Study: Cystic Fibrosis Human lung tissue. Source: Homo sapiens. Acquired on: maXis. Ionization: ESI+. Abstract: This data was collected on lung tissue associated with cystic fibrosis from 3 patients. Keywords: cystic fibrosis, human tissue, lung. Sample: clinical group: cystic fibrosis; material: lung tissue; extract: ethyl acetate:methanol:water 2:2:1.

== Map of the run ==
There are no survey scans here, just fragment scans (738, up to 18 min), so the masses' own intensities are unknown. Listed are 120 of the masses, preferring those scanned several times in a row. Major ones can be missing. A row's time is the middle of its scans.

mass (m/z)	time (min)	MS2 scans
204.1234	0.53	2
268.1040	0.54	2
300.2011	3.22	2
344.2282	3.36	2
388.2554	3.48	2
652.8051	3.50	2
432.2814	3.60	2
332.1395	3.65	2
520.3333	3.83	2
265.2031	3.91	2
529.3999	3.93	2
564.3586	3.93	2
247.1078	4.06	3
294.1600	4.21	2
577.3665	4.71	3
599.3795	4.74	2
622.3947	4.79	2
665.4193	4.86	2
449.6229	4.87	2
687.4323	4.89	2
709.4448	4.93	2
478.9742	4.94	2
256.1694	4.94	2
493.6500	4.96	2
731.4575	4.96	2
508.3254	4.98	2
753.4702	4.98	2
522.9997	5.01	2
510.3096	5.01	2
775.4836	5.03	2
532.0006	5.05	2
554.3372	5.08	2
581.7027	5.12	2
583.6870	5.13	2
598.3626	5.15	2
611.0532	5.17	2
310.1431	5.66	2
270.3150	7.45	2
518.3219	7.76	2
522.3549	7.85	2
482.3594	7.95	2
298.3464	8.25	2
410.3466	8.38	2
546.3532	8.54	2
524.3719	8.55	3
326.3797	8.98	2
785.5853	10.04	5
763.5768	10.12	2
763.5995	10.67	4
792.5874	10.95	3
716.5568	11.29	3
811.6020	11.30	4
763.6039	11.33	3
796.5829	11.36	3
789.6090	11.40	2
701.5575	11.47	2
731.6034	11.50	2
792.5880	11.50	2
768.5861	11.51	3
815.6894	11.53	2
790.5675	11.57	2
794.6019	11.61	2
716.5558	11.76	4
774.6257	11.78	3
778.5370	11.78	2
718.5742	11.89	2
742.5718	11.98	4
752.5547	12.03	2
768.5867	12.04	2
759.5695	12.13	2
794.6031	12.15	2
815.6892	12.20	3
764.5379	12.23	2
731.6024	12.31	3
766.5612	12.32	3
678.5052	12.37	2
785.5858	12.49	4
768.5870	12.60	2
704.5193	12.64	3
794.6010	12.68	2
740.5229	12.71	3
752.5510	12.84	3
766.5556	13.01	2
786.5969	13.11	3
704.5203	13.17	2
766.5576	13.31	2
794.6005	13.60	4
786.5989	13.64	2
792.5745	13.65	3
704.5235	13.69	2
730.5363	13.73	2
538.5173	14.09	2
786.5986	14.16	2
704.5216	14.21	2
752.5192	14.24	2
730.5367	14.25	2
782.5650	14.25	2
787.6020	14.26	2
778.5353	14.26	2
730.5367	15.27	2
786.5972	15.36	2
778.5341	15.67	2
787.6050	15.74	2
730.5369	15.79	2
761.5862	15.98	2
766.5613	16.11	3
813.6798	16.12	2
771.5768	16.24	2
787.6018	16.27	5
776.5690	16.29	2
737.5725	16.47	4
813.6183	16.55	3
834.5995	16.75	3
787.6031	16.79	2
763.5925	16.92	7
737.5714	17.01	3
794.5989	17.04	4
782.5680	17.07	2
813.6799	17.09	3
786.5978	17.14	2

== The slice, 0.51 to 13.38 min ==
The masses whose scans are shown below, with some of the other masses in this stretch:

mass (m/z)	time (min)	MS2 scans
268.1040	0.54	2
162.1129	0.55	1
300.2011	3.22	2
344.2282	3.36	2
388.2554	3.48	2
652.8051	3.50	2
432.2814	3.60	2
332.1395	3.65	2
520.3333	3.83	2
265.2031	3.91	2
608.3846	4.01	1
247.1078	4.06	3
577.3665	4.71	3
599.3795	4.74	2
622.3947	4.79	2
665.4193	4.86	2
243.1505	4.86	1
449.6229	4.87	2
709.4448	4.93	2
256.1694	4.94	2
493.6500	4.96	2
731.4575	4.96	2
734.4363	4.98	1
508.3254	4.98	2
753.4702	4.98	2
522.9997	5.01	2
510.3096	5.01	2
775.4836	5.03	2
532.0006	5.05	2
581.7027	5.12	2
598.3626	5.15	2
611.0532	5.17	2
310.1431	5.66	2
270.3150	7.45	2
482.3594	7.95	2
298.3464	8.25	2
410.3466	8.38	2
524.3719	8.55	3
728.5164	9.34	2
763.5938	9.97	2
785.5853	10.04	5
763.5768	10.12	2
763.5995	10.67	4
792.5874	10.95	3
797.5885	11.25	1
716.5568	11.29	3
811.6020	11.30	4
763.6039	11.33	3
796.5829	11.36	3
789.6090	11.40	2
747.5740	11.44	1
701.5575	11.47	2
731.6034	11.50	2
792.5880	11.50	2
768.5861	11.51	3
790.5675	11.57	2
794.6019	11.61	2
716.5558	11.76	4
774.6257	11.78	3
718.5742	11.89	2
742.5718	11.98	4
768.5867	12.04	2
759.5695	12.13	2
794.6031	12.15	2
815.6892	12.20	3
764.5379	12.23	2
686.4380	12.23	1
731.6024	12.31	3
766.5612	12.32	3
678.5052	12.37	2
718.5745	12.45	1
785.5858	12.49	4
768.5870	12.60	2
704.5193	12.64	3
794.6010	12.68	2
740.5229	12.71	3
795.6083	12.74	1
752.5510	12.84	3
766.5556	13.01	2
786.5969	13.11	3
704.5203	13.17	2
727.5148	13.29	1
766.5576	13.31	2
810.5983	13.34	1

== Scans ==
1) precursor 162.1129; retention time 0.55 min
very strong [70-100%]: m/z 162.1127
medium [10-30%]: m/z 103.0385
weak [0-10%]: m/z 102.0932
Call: Ion formula probably C7H16NO3+. A better scan would help confirm this. Estimated probability 0.80.

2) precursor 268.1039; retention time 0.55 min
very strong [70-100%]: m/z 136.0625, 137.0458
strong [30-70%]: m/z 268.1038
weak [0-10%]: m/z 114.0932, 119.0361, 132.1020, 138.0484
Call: Assigned ions: 137.0458 C5H5N4O+, 136.0625 C5H6N5+, 119.0361 C5H3N4+. Likely Adenosine, Nc1ncnc2c1ncn2C1OC(CO)C(O)C1O (C10H13N5O4, [M+H]+). Estimated probability 0.81. Class: Purine nucleosides.
Chance of each structure for C10H13N5O4 [M+H]+: 0.81 Adenosine, Nc1ncnc2c1ncn2C1OC(CO)C(O)C1O; 0.19 none of these

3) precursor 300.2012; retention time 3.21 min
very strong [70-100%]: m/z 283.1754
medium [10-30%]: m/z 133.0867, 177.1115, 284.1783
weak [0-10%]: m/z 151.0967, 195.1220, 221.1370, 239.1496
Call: Fragments: 283.1754 C12H27O7+, 195.1220 C8H19O5+, 133.0867 C6H13O3+. Tentatively Hexaethylene glycol, OCCOCCOCCOCCOCCOCCO (C12H26O7, [M+NH4]+). Estimated probability 0.63.
Chance of each structure for C12H26O7 [M+NH4]+: 0.63 Hexaethylene glycol, OCCOCCOCCOCCOCCOCCO; 0.37 none of these

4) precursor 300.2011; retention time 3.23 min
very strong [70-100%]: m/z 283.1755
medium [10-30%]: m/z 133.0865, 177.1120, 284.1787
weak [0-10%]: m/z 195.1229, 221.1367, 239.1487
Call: Fragment formulas: 283.1755 C12H27O7+, 133.0865 C6H13O3+. Tentatively Hexaethylene glycol, OCCOCCOCCOCCOCCOCCO (C12H26O7, [M+NH4]+). Estimated probability 0.64.
Chance of each structure for C12H26O7 [M+NH4]+: 0.64 Hexaethylene glycol, OCCOCCOCCOCCOCCOCCO; 0.36 none of these

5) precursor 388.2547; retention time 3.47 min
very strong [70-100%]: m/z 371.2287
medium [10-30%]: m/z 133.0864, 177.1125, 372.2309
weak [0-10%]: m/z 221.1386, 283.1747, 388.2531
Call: Fragment formulas: 371.2287 C16H35O9+, 177.1125 C8H17O4+. Likely Octaethylene glycol, OCCOCCOCCOCCOCCOCCOCCOCCO (C16H34O9, [M+NH4]+). Estimated probability 0.89. Class: Organooxygen compounds.
Chance of each structure for C16H34O9 [M+NH4]+: 0.89 Octaethylene glycol, OCCOCCOCCOCCOCCOCCOCCOCCO; 0.11 none of these

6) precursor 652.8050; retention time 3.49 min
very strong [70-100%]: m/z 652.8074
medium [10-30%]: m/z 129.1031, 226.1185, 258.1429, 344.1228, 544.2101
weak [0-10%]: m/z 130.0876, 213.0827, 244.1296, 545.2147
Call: Low-mass fragments fit 130.0876 C6H12NO2+, 129.1031 C6H13N2O+.

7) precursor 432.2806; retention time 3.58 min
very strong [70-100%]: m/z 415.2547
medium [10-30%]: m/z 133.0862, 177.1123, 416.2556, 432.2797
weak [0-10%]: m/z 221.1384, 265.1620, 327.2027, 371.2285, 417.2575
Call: Fragment formulas: 415.2547 C18H39O10+, 133.0862 C6H13O3+. Likely Nonaethylene glycol, OCCOCCOCCOCCOCCOCCOCCOCCOCCO (C18H38O10, [M+NH4]+). Estimated probability 0.86.
Chance of each structure for C18H38O10 [M+NH4]+: 0.86 Nonaethylene glycol, OCCOCCOCCOCCOCCOCCOCCOCCOCCO; 0.14 none of these

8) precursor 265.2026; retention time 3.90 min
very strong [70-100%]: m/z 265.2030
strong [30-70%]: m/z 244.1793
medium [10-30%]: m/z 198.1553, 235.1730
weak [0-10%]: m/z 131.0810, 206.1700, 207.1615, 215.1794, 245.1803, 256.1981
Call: Unassigned.

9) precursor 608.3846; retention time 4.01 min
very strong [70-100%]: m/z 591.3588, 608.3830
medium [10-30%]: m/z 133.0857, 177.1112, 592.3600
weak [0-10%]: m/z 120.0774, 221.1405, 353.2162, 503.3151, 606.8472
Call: Peaks explained: 591.3588 C26H55O14+, 133.0857 C6H13O3+. Tentatively HO-PEG13-OH, OCCOCCOCCOCCOCCOCCOCCOCCOCCOCCOCCOCCOCCO (C26H54O14, [M+NH4]+). Estimated probability 0.67.
Chance of each structure for C26H54O14 [M+NH4]+: 0.67 HO-PEG13-OH, OCCOCCOCCOCCOCCOCCOCCOCCOCCOCCOCCOCCOCCO; 0.33 none of these

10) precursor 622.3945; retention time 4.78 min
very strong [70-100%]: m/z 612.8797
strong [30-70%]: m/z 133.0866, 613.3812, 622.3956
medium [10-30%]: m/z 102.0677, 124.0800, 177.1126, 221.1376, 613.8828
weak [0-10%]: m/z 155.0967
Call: Low-mass fragments fit 133.0866 C6H13O3+.

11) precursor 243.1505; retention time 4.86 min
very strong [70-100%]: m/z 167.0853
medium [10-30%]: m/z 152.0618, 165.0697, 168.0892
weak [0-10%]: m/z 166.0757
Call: Formula candidates: C15H19N2O+, score 0.41.

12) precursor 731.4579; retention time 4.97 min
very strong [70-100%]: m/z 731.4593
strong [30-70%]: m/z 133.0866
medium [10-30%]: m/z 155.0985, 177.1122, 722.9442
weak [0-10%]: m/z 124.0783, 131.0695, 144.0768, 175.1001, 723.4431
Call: Low-mass fragments fit 133.0866 C6H13O3+.

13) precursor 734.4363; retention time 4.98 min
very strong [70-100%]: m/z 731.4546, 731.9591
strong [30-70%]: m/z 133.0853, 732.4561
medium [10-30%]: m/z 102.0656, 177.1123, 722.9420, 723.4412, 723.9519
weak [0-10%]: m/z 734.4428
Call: Low-mass fragments fit 102.0656 C3H8N3O+.

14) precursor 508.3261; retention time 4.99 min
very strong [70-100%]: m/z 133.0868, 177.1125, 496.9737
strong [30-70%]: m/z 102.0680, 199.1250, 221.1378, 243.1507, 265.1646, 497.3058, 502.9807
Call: Low-mass fragments fit 133.0868 C6H13O3+.

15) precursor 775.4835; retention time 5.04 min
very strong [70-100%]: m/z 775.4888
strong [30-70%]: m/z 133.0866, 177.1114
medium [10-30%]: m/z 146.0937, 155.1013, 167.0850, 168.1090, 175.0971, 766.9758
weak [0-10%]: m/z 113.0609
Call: Low-mass fragments fit 133.0866 C6H13O3+, 113.0609 C6H9O2+.

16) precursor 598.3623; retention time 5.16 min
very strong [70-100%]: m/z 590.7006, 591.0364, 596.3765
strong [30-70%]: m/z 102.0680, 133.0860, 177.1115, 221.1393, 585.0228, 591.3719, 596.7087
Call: Ion formula probably C31H52NO10+. The call may need more than this one scan. Much of the strong signal is not assigned to this ion.

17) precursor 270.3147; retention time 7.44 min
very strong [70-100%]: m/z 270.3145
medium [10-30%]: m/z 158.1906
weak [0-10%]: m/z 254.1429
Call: Likely Dimethyldioctylammonium, CCCCCCCC[N+](C)(C)CCCCCCCC (C18H40N, [M]+). A better scan would help confirm this. Estimated probability 0.76.
Chance of each structure for C18H40N [M]+: 0.76 Dimethyldioctylammonium, CCCCCCCC[N+](C)(C)CCCCCCCC; 0.24 none of these

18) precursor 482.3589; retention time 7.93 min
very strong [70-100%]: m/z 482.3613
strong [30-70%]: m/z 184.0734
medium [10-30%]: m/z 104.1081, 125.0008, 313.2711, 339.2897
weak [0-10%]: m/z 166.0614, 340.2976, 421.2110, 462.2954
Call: Fragment formulas: 339.2897 C21H39O3+, 104.1081 C5H14NO+. Likely the lipid LPC O-16:0 (C24H52NO6P, [M+H]+). Estimated probability 0.72.

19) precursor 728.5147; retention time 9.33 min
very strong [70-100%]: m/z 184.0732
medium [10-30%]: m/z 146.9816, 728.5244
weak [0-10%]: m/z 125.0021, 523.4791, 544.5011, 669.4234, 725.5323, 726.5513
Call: Ion formula probably C38H76NNaO8P+. Another ion of the same compound would help confirm this. Estimated probability 0.58.

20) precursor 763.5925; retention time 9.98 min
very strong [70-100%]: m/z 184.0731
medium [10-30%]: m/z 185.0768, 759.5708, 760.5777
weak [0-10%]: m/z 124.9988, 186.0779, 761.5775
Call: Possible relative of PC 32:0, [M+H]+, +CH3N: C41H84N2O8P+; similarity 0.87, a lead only.

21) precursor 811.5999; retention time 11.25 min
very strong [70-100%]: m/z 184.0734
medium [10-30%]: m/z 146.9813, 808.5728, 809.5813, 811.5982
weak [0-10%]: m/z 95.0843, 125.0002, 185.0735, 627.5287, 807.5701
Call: Likely the lipid PC 38:4 (C46H84NO8P, [M+H]+). The selected precursor is its M+1 isotope peak. Estimated probability 0.71.

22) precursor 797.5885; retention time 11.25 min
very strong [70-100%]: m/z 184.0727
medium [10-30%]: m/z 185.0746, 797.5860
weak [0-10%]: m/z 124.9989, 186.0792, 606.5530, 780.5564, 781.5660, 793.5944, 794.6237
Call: Ion formula probably C45H83NO8P+.

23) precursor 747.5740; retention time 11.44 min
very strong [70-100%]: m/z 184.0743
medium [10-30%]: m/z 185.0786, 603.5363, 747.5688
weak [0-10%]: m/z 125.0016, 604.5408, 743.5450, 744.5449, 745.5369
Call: Lipid PC 33:1 (C41H80NO8P, [M+H]+); chains and positions are not fixed. The selected precursor is its M+1 isotope peak. Estimated probability 0.92.

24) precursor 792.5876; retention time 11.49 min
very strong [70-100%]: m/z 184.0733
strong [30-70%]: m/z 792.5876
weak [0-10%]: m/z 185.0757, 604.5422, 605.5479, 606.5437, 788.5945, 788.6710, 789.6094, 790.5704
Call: Fragments: 606.5437 C38H72NO4+, 605.5479 C39H73O4+. Likely formula C46H82NO7P ([M+H]+, ion C46H83NO7P+). Estimated probability 0.84.

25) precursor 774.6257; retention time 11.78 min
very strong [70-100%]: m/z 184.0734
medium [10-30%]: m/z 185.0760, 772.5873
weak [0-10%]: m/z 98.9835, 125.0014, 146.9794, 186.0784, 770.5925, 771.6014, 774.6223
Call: Tentatively the lipid PC O-36:2 (C44H86NO7P, [M+H]+). The selected precursor is its M+2 isotope peak. Estimated probability 0.66.

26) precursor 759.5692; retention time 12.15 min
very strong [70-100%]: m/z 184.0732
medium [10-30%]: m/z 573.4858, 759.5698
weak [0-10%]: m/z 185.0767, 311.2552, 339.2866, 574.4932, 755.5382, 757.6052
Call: Likely the lipid PC 34:2 (C42H80NO8P, [M+H]+). The selected precursor is its M+1 isotope peak. Estimated probability 0.76.

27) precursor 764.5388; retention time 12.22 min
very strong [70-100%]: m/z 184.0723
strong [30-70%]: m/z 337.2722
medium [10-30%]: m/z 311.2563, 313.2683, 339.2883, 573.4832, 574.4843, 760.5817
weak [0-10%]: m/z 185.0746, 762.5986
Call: Composition C40H79NO10P+; not identified further. Estimated probability 0.98.

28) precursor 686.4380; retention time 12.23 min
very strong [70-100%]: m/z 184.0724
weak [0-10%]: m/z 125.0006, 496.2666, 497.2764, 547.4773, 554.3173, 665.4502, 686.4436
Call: Ion formula probably C36H65NO9P+. Estimated probability 0.81.

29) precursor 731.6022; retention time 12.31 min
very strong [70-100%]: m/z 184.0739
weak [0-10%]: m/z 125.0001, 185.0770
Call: Composition C41H84N2O6P+; not identified further. Estimated probability 0.96. Class: Sphingolipids. A better scan would help confirm this.

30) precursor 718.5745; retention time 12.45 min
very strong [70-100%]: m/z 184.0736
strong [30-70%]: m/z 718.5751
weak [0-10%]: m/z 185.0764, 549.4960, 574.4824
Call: Likely the lipid PC O-32:1 (C40H80NO7P, [M+H]+). Estimated probability 0.82.

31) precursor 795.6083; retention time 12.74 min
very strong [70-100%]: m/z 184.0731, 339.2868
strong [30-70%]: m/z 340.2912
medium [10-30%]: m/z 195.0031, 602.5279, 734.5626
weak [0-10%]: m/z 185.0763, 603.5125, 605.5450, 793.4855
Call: Tentatively the lipid PC O-38:5 (C46H84NO7P, [M+H]+). The selected precursor is its M+1 isotope peak. Estimated probability 0.66.

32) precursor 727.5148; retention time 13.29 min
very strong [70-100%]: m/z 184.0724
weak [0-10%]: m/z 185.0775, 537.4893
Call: Ion formula probably C40H73NO8P+. Estimated probability 0.86. Class: Glycerophospholipids. The selected precursor is its M+1 isotope peak.

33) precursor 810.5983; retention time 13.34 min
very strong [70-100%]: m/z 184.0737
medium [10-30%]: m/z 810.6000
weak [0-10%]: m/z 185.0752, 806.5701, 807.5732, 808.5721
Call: Ion formula probably C44H86NNaO8P+. Another ion of the same compound would help confirm this. Estimated probability 0.75.

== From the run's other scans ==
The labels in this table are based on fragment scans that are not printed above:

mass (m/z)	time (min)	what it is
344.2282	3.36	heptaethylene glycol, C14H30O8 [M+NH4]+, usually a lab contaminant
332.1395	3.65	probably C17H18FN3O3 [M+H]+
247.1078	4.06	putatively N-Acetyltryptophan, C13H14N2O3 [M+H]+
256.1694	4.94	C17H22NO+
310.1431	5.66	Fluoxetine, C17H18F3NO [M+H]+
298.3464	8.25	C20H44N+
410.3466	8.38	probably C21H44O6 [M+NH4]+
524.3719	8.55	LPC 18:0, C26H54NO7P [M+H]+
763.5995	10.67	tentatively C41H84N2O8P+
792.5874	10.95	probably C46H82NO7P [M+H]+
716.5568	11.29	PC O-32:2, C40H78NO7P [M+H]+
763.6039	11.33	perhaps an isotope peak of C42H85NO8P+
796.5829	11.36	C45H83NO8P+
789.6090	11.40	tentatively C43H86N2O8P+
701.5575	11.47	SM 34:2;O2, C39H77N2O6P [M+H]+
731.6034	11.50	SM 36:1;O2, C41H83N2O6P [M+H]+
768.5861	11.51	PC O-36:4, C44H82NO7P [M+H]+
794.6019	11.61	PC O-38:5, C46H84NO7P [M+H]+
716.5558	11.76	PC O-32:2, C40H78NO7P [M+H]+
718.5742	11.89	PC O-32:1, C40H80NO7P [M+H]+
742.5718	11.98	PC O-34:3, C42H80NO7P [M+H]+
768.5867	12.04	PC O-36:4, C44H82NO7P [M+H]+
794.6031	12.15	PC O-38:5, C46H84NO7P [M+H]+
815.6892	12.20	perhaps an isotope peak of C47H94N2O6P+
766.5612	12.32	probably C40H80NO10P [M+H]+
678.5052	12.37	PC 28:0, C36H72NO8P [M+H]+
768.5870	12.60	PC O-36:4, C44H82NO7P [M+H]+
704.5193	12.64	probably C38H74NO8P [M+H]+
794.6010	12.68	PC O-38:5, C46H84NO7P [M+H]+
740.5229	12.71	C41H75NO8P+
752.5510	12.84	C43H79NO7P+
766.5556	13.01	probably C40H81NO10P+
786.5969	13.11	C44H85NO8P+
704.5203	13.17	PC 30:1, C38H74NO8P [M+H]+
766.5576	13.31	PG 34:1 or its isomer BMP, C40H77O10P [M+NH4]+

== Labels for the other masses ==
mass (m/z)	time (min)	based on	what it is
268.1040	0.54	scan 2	likely Adenosine, C10H13N5O4 [M+H]+
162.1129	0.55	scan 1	tentatively C7H16NO3+
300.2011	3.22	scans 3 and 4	tentatively Hexaethylene glycol, C12H26O7 [M+NH4]+, usually a lab contaminant
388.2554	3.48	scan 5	likely Octaethylene glycol, C16H34O9 [M+NH4]+, usually a lab contaminant
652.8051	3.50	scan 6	unlabelled
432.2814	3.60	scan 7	likely Nonaethylene glycol, C18H38O10 [M+NH4]+, usually a lab contaminant
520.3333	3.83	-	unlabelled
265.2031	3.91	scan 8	unlabelled
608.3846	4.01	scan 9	tentatively HO-PEG13-OH, C26H54O14 [M+NH4]+, usually a lab contaminant
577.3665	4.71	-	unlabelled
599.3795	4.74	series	likely a PEG-type polymer or detergent, in a series 44.026 Da apart in neutral mass
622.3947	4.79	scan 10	unlabelled
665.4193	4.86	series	likely a PEG-type polymer or detergent, in a series 44.026 Da apart in neutral mass
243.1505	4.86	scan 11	unlabelled
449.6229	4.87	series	likely a PEG-type polymer or detergent, in a series 44.026 Da apart in neutral mass
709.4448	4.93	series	likely a PEG-type polymer or detergent, in a series 44.026 Da apart in neutral mass
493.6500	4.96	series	likely a PEG-type polymer or detergent, in a series 44.026 Da apart in neutral mass
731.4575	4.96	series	likely a PEG-type polymer or detergent, in a series 44.026 Da apart in neutral mass
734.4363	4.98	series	likely a PEG-type polymer or detergent, in a series 44.026 Da apart in neutral mass
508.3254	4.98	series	likely a PEG-type polymer or detergent, in a series 44.026 Da apart in neutral mass
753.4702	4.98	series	likely a PEG-type polymer or detergent, in a series 44.026 Da apart in neutral mass
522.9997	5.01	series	likely a PEG-type polymer or detergent, in a series 44.026 Da apart in neutral mass
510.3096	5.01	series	likely a PEG-type polymer or detergent, in a series 44.026 Da apart in neutral mass
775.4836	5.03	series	likely a PEG-type polymer or detergent, in a series 44.026 Da apart in neutral mass
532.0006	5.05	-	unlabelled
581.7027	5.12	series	likely a PEG-type polymer or detergent, in a series 44.026 Da apart in neutral mass
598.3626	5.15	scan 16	tentatively C31H52NO10+ (the spectrum may be mixed), in a PEG-type series, so probably a contaminant
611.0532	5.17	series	likely a PEG-type polymer or detergent, in a series 44.026 Da apart in neutral mass
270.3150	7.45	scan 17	likely Dimethyldioctylammonium, C18H40N [M]+, usually a lab contaminant
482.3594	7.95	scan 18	likely LPC O-16:0, C24H52NO6P [M+H]+
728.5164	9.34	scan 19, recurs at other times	tentatively C38H76NNaO8P+ (perhaps background, or a peak's tail)
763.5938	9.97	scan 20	unlabelled
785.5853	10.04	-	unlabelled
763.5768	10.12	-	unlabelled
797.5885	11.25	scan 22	perhaps an isotope peak of C45H83NO8P+
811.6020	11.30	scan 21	perhaps an isotope peak of C46H85NO8P+
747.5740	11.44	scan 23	perhaps an isotope peak of C41H81NO8P+
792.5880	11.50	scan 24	probably C46H82NO7P [M+H]+
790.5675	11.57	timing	probably [M+Na]+ of the molecule that gives 768.5861 (PC O-36:4)
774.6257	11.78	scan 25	perhaps an isotope peak of C44H87NO7P+
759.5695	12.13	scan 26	perhaps an isotope peak of C42H81NO8P+
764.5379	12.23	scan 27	C40H79NO10P+
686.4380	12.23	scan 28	tentatively C36H65NO9P+
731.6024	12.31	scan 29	probably C41H84N2O6P+
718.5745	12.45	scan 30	likely PC O-32:1, C40H80NO7P [M+H]+
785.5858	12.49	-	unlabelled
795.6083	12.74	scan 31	perhaps an isotope peak of C46H85NO7P+
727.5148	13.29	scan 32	perhaps an isotope peak of C40H73NO8P+
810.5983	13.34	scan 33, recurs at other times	tentatively C44H86NNaO8P+ (perhaps background, or a peak's tail)

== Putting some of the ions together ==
- At 11.51 min, 2 masses probably come from one molecule, PC O-36:4 (C44H82NO7P): 768.5861 [M+H]+ and 790.5675 [M+Na]+.